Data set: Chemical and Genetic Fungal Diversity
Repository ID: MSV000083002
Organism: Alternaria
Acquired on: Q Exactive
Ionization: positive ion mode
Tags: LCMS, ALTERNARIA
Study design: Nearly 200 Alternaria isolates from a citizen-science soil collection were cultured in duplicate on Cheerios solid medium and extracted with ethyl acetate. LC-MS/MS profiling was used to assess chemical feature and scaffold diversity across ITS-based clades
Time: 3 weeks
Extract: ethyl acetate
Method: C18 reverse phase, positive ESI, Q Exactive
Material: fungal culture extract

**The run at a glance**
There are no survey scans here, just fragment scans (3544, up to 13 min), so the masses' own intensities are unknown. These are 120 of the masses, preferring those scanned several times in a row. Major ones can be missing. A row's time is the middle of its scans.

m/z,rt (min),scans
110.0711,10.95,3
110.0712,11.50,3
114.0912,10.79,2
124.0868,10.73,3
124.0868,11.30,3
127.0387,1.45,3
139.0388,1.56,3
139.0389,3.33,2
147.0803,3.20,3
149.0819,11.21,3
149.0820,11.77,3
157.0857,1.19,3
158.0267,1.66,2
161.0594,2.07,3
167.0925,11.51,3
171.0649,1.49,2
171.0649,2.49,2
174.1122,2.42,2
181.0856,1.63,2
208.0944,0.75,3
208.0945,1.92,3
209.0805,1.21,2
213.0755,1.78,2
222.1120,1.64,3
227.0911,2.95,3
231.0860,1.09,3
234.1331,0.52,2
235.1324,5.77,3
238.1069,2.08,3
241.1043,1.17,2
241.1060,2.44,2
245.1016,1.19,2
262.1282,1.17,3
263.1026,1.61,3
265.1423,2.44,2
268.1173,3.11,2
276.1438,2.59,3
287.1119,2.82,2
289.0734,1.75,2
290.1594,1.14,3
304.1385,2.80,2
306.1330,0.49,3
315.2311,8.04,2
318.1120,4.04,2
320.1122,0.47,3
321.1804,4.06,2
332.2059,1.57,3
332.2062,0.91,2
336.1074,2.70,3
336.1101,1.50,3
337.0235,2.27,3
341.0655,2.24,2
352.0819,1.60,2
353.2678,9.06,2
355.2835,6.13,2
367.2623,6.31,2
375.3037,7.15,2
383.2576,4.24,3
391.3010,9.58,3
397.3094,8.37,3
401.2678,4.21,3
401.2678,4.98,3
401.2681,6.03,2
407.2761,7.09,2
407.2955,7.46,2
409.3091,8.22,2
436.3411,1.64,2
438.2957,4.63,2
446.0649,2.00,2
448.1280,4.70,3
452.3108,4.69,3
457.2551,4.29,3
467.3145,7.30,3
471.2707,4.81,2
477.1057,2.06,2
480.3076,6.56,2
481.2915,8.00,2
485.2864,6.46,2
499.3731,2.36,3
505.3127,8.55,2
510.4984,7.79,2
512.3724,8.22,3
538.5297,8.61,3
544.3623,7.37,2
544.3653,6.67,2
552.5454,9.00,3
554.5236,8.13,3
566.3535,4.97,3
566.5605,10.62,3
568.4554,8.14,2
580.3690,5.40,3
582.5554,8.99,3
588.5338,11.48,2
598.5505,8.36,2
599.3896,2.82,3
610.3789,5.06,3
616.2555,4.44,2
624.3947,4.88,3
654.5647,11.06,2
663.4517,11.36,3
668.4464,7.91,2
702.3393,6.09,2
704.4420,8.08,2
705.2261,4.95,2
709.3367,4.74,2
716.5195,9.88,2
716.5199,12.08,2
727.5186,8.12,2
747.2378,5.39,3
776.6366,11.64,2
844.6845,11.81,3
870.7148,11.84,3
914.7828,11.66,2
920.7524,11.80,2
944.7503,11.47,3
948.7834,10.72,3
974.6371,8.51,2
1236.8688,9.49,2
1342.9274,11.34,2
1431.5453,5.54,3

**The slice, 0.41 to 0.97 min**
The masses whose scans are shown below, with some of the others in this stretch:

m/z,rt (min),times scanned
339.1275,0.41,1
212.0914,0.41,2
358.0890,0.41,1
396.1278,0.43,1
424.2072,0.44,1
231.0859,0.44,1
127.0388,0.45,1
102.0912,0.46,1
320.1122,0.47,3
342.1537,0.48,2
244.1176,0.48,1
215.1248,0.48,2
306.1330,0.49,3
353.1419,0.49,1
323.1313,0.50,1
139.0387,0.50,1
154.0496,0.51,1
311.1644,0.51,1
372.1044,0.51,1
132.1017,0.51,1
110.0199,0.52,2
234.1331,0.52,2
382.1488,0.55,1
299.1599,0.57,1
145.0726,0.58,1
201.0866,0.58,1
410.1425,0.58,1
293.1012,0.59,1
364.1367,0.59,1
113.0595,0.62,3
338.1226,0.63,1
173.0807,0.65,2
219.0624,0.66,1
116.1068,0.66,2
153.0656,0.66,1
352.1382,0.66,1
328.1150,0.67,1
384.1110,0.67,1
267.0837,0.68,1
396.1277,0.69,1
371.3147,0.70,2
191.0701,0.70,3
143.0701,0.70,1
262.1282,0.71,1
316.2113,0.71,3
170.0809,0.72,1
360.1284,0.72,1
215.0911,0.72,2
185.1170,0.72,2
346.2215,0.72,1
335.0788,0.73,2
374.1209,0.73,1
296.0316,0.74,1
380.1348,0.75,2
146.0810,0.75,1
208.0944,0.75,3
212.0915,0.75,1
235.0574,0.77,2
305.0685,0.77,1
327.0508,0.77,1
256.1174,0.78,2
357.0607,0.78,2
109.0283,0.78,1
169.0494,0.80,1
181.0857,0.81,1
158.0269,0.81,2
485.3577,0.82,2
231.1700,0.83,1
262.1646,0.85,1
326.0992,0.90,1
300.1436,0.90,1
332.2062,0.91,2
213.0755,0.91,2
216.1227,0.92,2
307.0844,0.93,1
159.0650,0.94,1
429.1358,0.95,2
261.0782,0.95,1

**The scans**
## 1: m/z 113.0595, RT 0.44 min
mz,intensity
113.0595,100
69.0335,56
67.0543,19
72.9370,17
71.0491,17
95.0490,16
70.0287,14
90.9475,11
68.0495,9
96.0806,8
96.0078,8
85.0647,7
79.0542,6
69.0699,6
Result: Ion formula C6H9O2+; adduct and structure open. (p = 1.00).
Peaks: 67.0543 C5H7+ (loss of CH2O2); 69.0335 C4H5O+ (loss of C2H4O); 69.0699 C5H9+ (loss of CO2); 71.0491 C4H7O+ (loss of C2H2O); 85.0647 C5H9O+ (loss of CO); 95.0490 C6H7O+ (loss of H2O); 113.0595 C6H9O2+ precursor
Structure candidates for C6H10O3 [M+H-H2O]+, most likely first: (Hydroxyethyl)methacrylate, C=C(C)C(=O)OCCO 0.14; something else 0.86

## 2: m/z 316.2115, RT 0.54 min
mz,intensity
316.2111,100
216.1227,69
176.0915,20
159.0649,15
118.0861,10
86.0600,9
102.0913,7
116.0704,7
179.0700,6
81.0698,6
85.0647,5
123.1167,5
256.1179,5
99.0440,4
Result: Tentatively COC(=O)CCC(=O)OCCN1C(C)(C)CC(O)CC1(C)C (C16H29NO5, [M+H]+). (p = 0.61).
Peaks: 81.0698 C6H9+; 85.0647 C5H9O+; 86.0600 C4H8NO+; 99.0440 C5H7O2+; 102.0913 C5H12NO+; 116.0704 C5H10NO2+; 118.0861 C5H12NO2+ (loss of C11H18O3); 123.1167 C9H15+ (loss of C7H15NO5); 159.0649 C7H11O4+ (loss of C9H19NO); 176.0915 C7H14NO4+ (loss of C9H16O); 216.1227 C10H18NO4+ (loss of C6H12O); 316.2111 C16H30NO5+ precursor
Structure candidates for C16H29NO5 [M+H]+, most likely first: COC(=O)CCC(=O)OCCN1C(C)(C)CC(O)CC1(C)C 0.61; C=C(CC(=O)OC)OOCCN1C(C)(C)CC(O)CC1(C)C 0.06; COC(=O)CCC(=O)OCCN1C(C)(C)CCC(O)C1(C)C 0.03; something else 0.30

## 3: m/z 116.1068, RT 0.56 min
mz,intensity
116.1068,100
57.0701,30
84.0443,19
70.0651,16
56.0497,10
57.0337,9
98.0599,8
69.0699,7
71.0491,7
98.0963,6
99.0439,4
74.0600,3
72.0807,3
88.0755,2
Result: Ion formula C6H14NO+; adduct and structure open. (p = 1.00).
Peaks: 56.0497 C3H6N+ (loss of C3H8O); 57.0337 C3H5O+ (loss of C3H9N); 57.0701 C4H9+ (loss of C2H5NO); 69.0699 C5H9+ (loss of CH5NO); 70.0651 C4H8N+ (loss of C2H6O); 71.0491 C4H7O+ (loss of C2H7N); 72.0807 C4H10N+ (loss of C2H4O); 74.0600 C3H8NO+ (loss of C3H6); 88.0755 C4H10NO+ (loss of C2H4); 98.0963 C6H12N+ (loss of H2O); 116.1068 C6H14NO+ precursor

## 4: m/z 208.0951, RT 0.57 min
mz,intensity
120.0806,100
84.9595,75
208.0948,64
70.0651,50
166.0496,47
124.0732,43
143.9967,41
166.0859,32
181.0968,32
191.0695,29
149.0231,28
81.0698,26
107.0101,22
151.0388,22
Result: Neutral losses: NH3 to 191.0695, C2H2O to 166.0859. Low-mass fragments fit 120.0806 C8H10N+, 81.0698 C6H9+, 70.0651 C4H8N+. Commonly read as 120.0806 (phenylalanine immonium), 70.0651 (proline immonium), though other structures fit.

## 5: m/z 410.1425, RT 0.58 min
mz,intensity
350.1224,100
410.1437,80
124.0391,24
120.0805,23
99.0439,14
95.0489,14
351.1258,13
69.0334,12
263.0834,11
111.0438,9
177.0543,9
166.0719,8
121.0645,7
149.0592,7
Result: Neutral losses: C2H4O2 to 350.1224. Low-mass fragments fit 166.0719 C6H8N5O+, 124.0391 C6H6NO2+, 121.0645 C8H9O+, 120.0805 C8H10N+, 111.0438 C6H7O2+, 99.0439 C5H7O2+, 95.0489 C6H7O+, 69.0334 C4H5O+. Commonly read as 120.0805 (phenylalanine immonium), though other structures fit.

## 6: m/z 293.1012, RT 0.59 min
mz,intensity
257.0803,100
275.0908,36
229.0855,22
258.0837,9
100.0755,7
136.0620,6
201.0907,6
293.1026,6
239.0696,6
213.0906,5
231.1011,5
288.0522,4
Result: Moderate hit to Altenuene, COc1cc(O)c2c(c1)C1=CC(O)C(O)CC1(C)OC2=O; C15H16O6 as [M+H]+. The formula is firmer than the structure. Class: Organoheterocyclic compounds / Benzopyrans.
Peaks: 213.0906 C14H13O2+ (loss of CH4O4); 229.0855 C14H13O3+ (loss of CH2O2 + H2O); 231.1011 C14H15O3+ (loss of CH2O3); 239.0696 C15H11O3+ (loss of 3 H2O); 257.0803 C15H13O4+ (loss of 2 H2O); 275.0908 C15H15O5+ (loss of H2O); 293.1026 C15H17O6+ precursor

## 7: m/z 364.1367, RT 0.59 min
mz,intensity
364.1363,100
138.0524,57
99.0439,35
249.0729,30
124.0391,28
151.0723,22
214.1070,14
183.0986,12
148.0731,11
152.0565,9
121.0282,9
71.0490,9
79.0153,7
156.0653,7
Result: Ion C16H23NNaO7+, likely [M+Na]+ of C16H23NO7; structure open. This ion alone may not settle the call. (p = 0.75).
Peaks: 71.0490 C4H7O+; 79.0153 C3H4NaO+; 99.0439 C5H7O2+; 121.0282 C7H5O2+; 124.0391 C6H6NO2+; 138.0524 C5H9NNaO2+; 148.0731 C7H11NNaO+; 151.0723 C7H12NaO2+; 156.0653 C7H10NO3+; 183.0986 C8H16NaO3+ (loss of C8H7NO4); 214.1070 C10H16NO4+ (loss of C6H7NaO3); 249.0729 C11H14NaO5+ (loss of C5H9NO2); 364.1363 C16H23NNaO7+ precursor

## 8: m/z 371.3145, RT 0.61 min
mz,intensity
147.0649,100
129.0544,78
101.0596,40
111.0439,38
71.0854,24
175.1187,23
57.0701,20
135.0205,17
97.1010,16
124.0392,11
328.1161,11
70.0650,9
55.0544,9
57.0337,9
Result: Tentative: Di(2-ethylhexyl) adipate (C22H42O4, [M+H]+), CCCCC(CC)COC(=O)CCCCC(=O)OCC(CC)CCCC, or a close isomer.
Peaks: 55.0544 C4H7+; 57.0701 C4H9+; 71.0854 C5H11+; 101.0596 C5H9O2+; 111.0439 C6H7O2+; 129.0544 C6H9O3+; 147.0649 C6H11O4+

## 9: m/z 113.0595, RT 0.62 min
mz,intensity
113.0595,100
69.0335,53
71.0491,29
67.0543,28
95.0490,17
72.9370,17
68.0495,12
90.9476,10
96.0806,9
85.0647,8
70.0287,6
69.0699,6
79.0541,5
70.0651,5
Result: Ion formula C6H9O2+; adduct and structure open. (p = 1.00).
Peaks: 67.0543 C5H7+ (loss of CH2O2); 69.0335 C4H5O+ (loss of C2H4O); 69.0699 C5H9+ (loss of CO2); 71.0491 C4H7O+ (loss of C2H2O); 85.0647 C5H9O+ (loss of CO); 95.0490 C6H7O+ (loss of H2O); 113.0595 C6H9O2+ precursor
Structure candidates for C6H10O3 [M+H-H2O]+, most likely first: (Hydroxyethyl)methacrylate, C=C(C)C(=O)OCCO 0.14; something else 0.86

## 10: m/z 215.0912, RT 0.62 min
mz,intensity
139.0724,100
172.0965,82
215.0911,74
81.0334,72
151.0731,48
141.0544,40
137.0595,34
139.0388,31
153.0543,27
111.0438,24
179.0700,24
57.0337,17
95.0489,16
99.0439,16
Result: Neutral losses: 2 H2O to 179.0700. Low-mass fragments fit 153.0543 C8H9O3+, 141.0544 C7H9O3+, 139.0388 C7H7O3+, 111.0438 C6H7O2+, 99.0439 C5H7O2+, 95.0489 C6H7O+, 81.0334 C5H5O+, 57.0337 C3H5O+.

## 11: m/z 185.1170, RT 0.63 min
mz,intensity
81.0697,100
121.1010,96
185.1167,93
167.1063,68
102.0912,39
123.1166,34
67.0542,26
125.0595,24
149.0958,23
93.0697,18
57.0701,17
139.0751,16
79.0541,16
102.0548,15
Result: Ion C10H17O3+, likely [M+H]+ of C10H16O3; structure open. (p = 0.93).
Peaks: 57.0701 C4H9+ (loss of C6H8O3); 67.0542 C5H7+ (loss of C5H10O3); 79.0541 C6H7+ (loss of C4H10O3); 81.0697 C6H9+ (loss of C4H8O3); 93.0697 C7H9+ (loss of C3H8O3); 123.1166 C9H15+ (loss of CH2O3); 125.0595 C7H9O2+ (loss of C3H8O); 139.0751 C8H11O2+ (loss of C2H6O); 149.0958 C10H13O+ (loss of 2 H2O); 167.1063 C10H15O2+ (loss of H2O); 185.1167 C10H17O3+ precursor

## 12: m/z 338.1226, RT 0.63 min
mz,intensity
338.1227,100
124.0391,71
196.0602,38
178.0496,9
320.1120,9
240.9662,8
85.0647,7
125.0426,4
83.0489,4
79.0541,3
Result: Best ion formula, uncertain: C16H20NO7+. (p = 0.83).
Peaks: 79.0541 C6H7+; 83.0489 C5H7O+; 85.0647 C5H9O+; 124.0391 C6H6NO2+; 178.0496 C9H8NO3+ (loss of C7H12O4); 196.0602 C9H10NO4+ (loss of C7H10O3); 320.1120 C16H18NO6+ (loss of H2O); 338.1227 C16H20NO7+ precursor

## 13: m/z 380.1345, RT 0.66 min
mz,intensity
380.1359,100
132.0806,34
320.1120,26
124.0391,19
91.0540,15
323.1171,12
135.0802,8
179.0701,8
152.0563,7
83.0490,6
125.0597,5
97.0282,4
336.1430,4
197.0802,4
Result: Formula candidates: C18H22NO8+, score 0.23. Low-mass fragments fit 135.0802 C9H11O+, 132.0806 C9H10N+, 125.0597 C7H9O2+, 124.0391 C6H6NO2+, 97.0282 C5H5O2+, 91.0540 C7H7+, 83.0490 C5H7O+. Commonly read as 91.0540 (benzyl or tropylium), though other structures fit.

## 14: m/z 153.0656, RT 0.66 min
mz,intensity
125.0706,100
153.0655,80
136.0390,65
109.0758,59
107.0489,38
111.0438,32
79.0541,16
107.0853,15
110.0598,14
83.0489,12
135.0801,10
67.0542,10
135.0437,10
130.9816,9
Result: Ion C7H9N2O2+, likely [M+H]+ of C7H8N2O2; structure open. (p = 0.94).
Peaks: 67.0542 C5H7+ (loss of C2H2N2O2); 79.0541 C6H7+ (loss of CH2N2O2); 83.0489 C5H7O+ (loss of C2H2N2O); 109.0758 C6H9N2+ (loss of CO2); 110.0598 C6H8NO+ (loss of HNCO); 111.0438 C6H7O2+ (loss of CH2N2); 125.0706 C6H9N2O+ (loss of CO); 136.0390 C7H6NO2+ (loss of NH3); 153.0655 C7H9N2O2+ precursor

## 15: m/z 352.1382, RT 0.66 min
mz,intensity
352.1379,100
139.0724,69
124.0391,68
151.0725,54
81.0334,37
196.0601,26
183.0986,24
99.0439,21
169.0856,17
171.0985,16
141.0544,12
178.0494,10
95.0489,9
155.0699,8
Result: Low-mass fragments fit 155.0699 C8H11O3+, 141.0544 C7H9O3+, 124.0391 C6H6NO2+, 99.0439 C5H7O2+, 95.0489 C6H7O+, 81.0334 C5H5O+.

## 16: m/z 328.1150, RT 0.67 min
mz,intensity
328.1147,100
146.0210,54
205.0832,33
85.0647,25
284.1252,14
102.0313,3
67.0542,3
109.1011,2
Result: Formula candidates: C16H17F3NO3+, score 0.49. Neutral losses: CO2 to 284.1252. Low-mass fragments fit 85.0647 C5H9O+, 67.0542 C5H7+.

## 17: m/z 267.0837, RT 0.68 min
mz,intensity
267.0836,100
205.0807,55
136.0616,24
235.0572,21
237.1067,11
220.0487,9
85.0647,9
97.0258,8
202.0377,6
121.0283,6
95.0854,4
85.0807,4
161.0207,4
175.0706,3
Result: Ion formula C11H16NaO6+; adduct and structure open. A better scan would help confirm this.

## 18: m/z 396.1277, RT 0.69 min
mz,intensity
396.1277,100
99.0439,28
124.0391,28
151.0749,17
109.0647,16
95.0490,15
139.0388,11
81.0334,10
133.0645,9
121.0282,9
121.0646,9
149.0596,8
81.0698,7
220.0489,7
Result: Best ion formula, uncertain: C18H22NO9+. (p = 0.79).
Peaks: 81.0334 C5H5O+; 81.0698 C6H9+; 95.0490 C6H7O+; 99.0439 C5H7O2+; 109.0647 C7H9O+; 121.0282 C7H5O2+; 121.0646 C8H9O+; 124.0391 C6H6NO2+; 133.0645 C9H9O+; 139.0388 C7H7O3+; 149.0596 C9H9O2+; 151.0749 C9H11O2+; 396.1277 C18H22NO9+ precursor

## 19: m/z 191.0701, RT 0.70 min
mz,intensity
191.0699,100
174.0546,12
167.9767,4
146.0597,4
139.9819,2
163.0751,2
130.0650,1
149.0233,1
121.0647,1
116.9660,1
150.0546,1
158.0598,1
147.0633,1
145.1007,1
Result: Likely calcium adduct ion: CaC5H15N2O3+. (p = 0.60)

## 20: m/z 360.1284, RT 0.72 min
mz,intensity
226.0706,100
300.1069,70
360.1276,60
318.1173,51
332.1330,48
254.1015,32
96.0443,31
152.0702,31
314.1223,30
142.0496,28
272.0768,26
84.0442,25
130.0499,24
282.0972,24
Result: Ion C15H22NO9+, likely [M+H]+ of C15H21NO9; structure open. (p = 0.84). Likely class: Carboxylic acids and derivatives.
Peaks: 84.0442 C4H6NO+; 96.0443 C5H6NO+; 130.0499 C5H8NO3+; 142.0496 C6H8NO3+; 152.0702 C8H10NO2+; 226.0706 C10H12NO5+ (loss of C5H10O4); 254.1015 C12H16NO5+ (loss of C3H6O4); 272.0768 C11H14NO7+ (loss of C4H8O2); 282.0972 C13H16NO6+ (loss of C2H6O3); 300.1069 C13H18NO7+ (loss of C2H4O2); 314.1223 C14H20NO7+ (loss of CH2O2); 318.1173 C13H20NO8+ (loss of C2H2O); 332.1330 C14H22NO8+ (loss of CO); 360.1276 C15H22NO9+ precursor

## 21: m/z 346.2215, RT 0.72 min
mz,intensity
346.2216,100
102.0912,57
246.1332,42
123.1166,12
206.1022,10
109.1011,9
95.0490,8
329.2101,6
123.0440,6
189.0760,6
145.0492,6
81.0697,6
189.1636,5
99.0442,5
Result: Ion C17H32NO6+, likely [M+H]+ of C17H31NO6; structure open. (p = 0.97).
Peaks: 81.0697 C6H9+; 95.0490 C6H7O+; 99.0442 C5H7O2+; 102.0912 C5H12NO+; 109.1011 C8H13+; 123.0440 C7H7O2+; 123.1166 C9H15+; 145.0492 C6H9O4+; 189.0760 C8H13O5+ (loss of C9H19NO); 189.1636 C14H21+; 206.1022 C8H16NO5+ (loss of C9H16O); 246.1332 C11H20NO5+ (loss of C6H12O); 346.2216 C17H32NO6+ precursor
Structure candidates for C17H31NO6 [M+H]+, most likely first: CC1(C)CC(O)CC(C)(C)N1CCOC(=O)CCC(=O)OCCO (in silico) 0.16; COC(=O)CC(OCCN1C(C)(C)CC(O)CC1(C)C)C(=O)OC 0.03; something else 0.81

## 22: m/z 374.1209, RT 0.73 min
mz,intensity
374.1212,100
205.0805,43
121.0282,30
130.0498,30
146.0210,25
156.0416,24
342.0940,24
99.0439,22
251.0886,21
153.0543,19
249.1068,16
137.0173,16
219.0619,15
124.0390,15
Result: Neutral losses: CH4O to 342.0940. Low-mass fragments fit 153.0543 C8H9O3+, 130.0498 C5H8NO3+, 124.0390 C6H6NO2+, 99.0439 C5H7O2+.

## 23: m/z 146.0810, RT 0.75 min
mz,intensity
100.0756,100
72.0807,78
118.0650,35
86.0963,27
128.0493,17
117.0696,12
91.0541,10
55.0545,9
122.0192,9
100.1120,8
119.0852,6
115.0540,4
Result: Ion C6H12NO3+, likely [M+H]+ of C6H11NO3; structure open. (p = 0.97). Likely class: Carboxylic acids and derivatives.
Peaks: 55.0545 C4H7+ (loss of C2H5NO3); 72.0807 C4H10N+ (loss of C2H2O3); 100.0756 C5H10NO+ (loss of CH2O2)
Structure candidates for C6H11NO3 [M+H]+, most likely first: 2-formamido-3-methylbutanoic acid, CC(C)C(NC=O)C(=O)O 0.48; something else 0.52

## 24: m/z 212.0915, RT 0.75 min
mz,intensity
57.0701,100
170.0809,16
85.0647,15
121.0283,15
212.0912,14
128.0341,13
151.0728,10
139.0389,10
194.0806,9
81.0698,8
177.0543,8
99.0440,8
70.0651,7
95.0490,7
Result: Ion formula C10H14NO4+; adduct and structure open. (p = 0.99).
Peaks: 57.0701 C4H9+ (loss of C6H5NO4); 70.0651 C4H8N+ (loss of C6H6O4); 81.0698 C6H9+ (loss of C4H5NO4); 85.0647 C5H9O+ (loss of C5H5NO3); 95.0490 C6H7O+ (loss of C4H7NO3); 99.0440 C5H7O2+ (loss of C5H7NO2); 121.0283 C7H5O2+ (loss of C3H9NO2); 128.0341 C5H6NO3+ (loss of C5H8O); 139.0389 C7H7O3+ (loss of C3H7NO); 170.0809 C8H12NO3+ (loss of C2H2O); 177.0543 C10H9O3+ (loss of H2O + NH3); 194.0806 C10H12NO3+ (loss of H2O); 212.0912 C10H14NO4+ precursor

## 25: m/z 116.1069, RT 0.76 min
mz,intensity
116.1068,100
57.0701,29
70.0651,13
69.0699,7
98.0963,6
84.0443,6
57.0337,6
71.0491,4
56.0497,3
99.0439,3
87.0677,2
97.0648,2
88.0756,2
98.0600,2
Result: Ion formula C6H14NO+; adduct and structure open. (p = 1.00).
Peaks: 56.0497 C3H6N+ (loss of C3H8O); 57.0337 C3H5O+ (loss of C3H9N); 57.0701 C4H9+ (loss of C2H5NO); 69.0699 C5H9+ (loss of CH5NO); 70.0651 C4H8N+ (loss of C2H6O); 71.0491 C4H7O+ (loss of C2H7N); 88.0756 C4H10NO+ (loss of C2H4); 98.0963 C6H12N+ (loss of H2O); 116.1068 C6H14NO+ precursor

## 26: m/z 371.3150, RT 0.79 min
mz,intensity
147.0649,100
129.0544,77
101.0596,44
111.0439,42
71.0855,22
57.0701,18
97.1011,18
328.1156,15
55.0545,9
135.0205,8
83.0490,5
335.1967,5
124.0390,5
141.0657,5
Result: [M+H]+ of C22H42O4. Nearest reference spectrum Di(2-ethylhexyl) adipate, CCCCC(CC)COC(=O)CCCCC(=O)OCC(CC)CCCC; the fit is partial, so an isomer is as likely.
Peaks: 55.0545 C4H7+; 57.0701 C4H9+; 71.0855 C5H11+; 101.0596 C5H9O2+; 111.0439 C6H7O2+; 129.0544 C6H9O3+; 147.0649 C6H11O4+

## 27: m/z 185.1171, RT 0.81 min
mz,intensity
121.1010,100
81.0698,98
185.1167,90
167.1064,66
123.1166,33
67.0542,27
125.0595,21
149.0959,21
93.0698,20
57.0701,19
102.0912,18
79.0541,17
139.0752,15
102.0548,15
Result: Level 4: C10H17O3+.
Peaks: 57.0701 C4H9+ (loss of C6H8O3); 67.0542 C5H7+ (loss of C5H10O3); 79.0541 C6H7+ (loss of C4H10O3); 81.0698 C6H9+ (loss of C4H8O3); 93.0698 C7H9+ (loss of C3H8O3); 123.1166 C9H15+ (loss of CH2O3); 125.0595 C7H9O2+ (loss of C3H8O); 139.0752 C8H11O2+ (loss of C2H6O); 149.0959 C10H13O+ (loss of 2 H2O); 167.1064 C10H15O2+ (loss of H2O); 185.1167 C10H17O3+ precursor

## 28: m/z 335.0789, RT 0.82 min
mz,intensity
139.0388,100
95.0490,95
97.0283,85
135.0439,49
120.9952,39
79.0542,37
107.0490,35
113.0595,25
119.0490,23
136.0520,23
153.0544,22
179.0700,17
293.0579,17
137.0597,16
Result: Formula candidates: C13H19O8S+, score 0.52. If right, neutral C13H18O8S, [M+H]+. Under C13H19O8S+: fragment formulas: 179.0700 C10H11O3+, 153.0544 C8H9O3+, 139.0388 C7H7O3+, 137.0597 C8H9O2+, 135.0439 C8H7O2+, 120.9952 C3H5O3S+, 119.0490 C8H7O+, 113.0595 C6H9O2+, 107.0490 C7H7O+, 97.0283 C5H5O2+, 95.0490 C6H7O+, 79.0542 C6H7+.

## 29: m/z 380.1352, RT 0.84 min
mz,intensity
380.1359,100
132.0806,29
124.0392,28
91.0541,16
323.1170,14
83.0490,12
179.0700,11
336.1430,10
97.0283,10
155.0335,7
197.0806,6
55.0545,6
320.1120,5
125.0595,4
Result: Low-mass fragments fit 132.0806 C9H10N+, 125.0595 C7H9O2+, 124.0392 C6H6NO2+, 97.0283 C5H5O2+, 91.0541 C7H7+, 83.0490 C5H7O+, 55.0545 C4H7+. Commonly read as 91.0541 (benzyl or tropylium), though other structures fit.

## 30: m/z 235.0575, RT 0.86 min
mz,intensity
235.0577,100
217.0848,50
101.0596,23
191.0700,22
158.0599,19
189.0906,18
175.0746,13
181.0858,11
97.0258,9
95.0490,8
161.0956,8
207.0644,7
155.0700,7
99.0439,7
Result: Best ion formula, uncertain: C10H12NaO5+. This ion alone may not settle the call.

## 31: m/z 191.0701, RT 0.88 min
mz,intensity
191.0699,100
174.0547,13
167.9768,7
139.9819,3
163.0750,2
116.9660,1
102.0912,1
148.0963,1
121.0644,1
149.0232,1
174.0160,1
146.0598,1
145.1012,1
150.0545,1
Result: Best ion formula, uncertain: C11H11O3+. A better scan would help confirm this.

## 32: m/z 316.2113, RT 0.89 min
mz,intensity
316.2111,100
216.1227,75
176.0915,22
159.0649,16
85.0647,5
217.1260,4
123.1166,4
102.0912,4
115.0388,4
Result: Tentatively COC(=O)CCC(=O)OCCN1C(C)(C)CC(O)CC1(C)C (C16H29NO5, [M+H]+). (p = 0.66).
Peaks: 85.0647 C5H9O+; 102.0912 C5H12NO+; 115.0388 C5H7O3+; 123.1166 C9H15+ (loss of C7H15NO5); 159.0649 C7H11O4+ (loss of C9H19NO); 176.0915 C7H14NO4+ (loss of C9H16O); 216.1227 C10H18NO4+ (loss of C6H12O); 316.2111 C16H30NO5+ precursor
Structure candidates for C16H29NO5 [M+H]+, most likely first: COC(=O)CCC(=O)OCCN1C(C)(C)CC(O)CC1(C)C 0.66; C=C(CC(=O)OC)OOCCN1C(C)(C)CC(O)CC1(C)C 0.06; COC(=O)CCC(=O)OCCN1C(C)(C)CCC(O)C1(C)C 0.03; something else 0.25

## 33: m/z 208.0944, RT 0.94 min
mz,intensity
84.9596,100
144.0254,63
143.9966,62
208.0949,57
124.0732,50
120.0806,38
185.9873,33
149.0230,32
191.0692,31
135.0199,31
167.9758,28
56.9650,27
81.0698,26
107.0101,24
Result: Best ion formula, uncertain: C9H15NNaO3+. This ion alone may not settle the call.

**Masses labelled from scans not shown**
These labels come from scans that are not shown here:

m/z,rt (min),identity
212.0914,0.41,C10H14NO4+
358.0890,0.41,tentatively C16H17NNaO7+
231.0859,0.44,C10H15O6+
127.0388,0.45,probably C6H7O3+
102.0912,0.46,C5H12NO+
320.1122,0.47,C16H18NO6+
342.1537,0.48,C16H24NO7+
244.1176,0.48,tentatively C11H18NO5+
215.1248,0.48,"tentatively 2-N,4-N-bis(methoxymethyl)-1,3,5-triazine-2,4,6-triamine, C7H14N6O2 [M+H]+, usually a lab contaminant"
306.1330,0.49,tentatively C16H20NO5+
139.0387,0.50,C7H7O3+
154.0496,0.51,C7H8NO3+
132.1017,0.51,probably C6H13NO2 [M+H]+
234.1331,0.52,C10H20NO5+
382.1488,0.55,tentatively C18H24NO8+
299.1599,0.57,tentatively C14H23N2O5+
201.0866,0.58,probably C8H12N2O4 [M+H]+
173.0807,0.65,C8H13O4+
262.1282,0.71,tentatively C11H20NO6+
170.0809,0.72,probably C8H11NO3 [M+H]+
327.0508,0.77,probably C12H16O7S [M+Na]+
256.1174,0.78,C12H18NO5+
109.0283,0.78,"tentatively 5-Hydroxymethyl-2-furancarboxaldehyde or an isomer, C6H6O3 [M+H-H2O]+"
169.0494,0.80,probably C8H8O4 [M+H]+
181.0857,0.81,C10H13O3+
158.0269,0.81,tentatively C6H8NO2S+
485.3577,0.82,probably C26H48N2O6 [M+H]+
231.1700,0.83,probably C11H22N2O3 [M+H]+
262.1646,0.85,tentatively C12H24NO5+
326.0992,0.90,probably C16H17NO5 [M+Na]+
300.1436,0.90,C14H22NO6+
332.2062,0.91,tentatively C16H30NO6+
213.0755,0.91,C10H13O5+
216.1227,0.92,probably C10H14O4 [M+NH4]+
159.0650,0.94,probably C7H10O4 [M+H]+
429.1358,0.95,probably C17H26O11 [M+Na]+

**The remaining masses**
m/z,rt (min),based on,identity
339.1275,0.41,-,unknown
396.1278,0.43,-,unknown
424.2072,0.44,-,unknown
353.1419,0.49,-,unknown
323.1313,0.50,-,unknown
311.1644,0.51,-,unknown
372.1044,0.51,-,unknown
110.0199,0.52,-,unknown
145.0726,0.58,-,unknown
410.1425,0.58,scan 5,unknown
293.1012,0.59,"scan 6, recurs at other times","tentatively Altenuene or an isomer, C15H16O6 [M+H]+ (perhaps background, or a peak's tail)"
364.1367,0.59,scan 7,probably C16H23NO7 [M+Na]+
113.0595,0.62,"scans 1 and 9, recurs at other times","C6H9O2+ (perhaps background, or a peak's tail)"
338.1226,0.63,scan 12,tentatively C16H20NO7+
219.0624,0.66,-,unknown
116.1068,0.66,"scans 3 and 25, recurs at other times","C6H14NO+ (perhaps background, or a peak's tail)"
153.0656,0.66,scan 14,probably C7H8N2O2 [M+H]+
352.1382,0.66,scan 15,unknown
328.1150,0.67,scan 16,unknown
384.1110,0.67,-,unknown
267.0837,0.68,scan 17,probably C11H16NaO6+
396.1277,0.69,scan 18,tentatively C18H22NO9+
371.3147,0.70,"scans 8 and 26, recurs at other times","tentatively Di(2-ethylhexyl) adipate or an isomer, C22H42O4 [M+H]+, usually a lab contaminant (perhaps background, or a peak's tail)"
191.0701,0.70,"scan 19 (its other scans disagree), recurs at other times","probably a calcium adduct ion (perhaps background, or a peak's tail)"
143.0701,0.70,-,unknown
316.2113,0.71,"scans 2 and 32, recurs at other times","tentatively COC(=O)CCC(=O)OCCN1C(C)(C)CC(O)CC1(C)C, C16H29NO5 [M+H]+, usually a lab contaminant (perhaps background, or a peak's tail)"
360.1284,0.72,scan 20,probably C15H21NO9 [M+H]+
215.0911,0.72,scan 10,unknown
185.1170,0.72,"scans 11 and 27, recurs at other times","probably C10H16O3 [M+H]+ (perhaps background, or a peak's tail)"
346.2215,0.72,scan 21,probably C17H31NO6 [M+H]+
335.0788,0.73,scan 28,unknown
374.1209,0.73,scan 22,unknown
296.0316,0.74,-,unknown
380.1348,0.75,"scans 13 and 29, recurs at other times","unknown (perhaps background, or a peak's tail)"
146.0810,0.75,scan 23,probably C6H11NO3 [M+H]+
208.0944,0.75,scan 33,tentatively C9H15NNaO3+
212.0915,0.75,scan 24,C10H14NO4+
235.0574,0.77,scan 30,tentatively C10H12NaO5+
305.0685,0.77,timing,probably [M+H]+ of the molecule that gives 327.0508 (C12H16O7S)
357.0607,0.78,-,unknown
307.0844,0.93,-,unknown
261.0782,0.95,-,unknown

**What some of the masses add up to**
- At 0.77 min, 2 masses probably come from one molecule, C12H16O7S: 327.0508 [M+Na]+ and 305.0685 [M+H]+.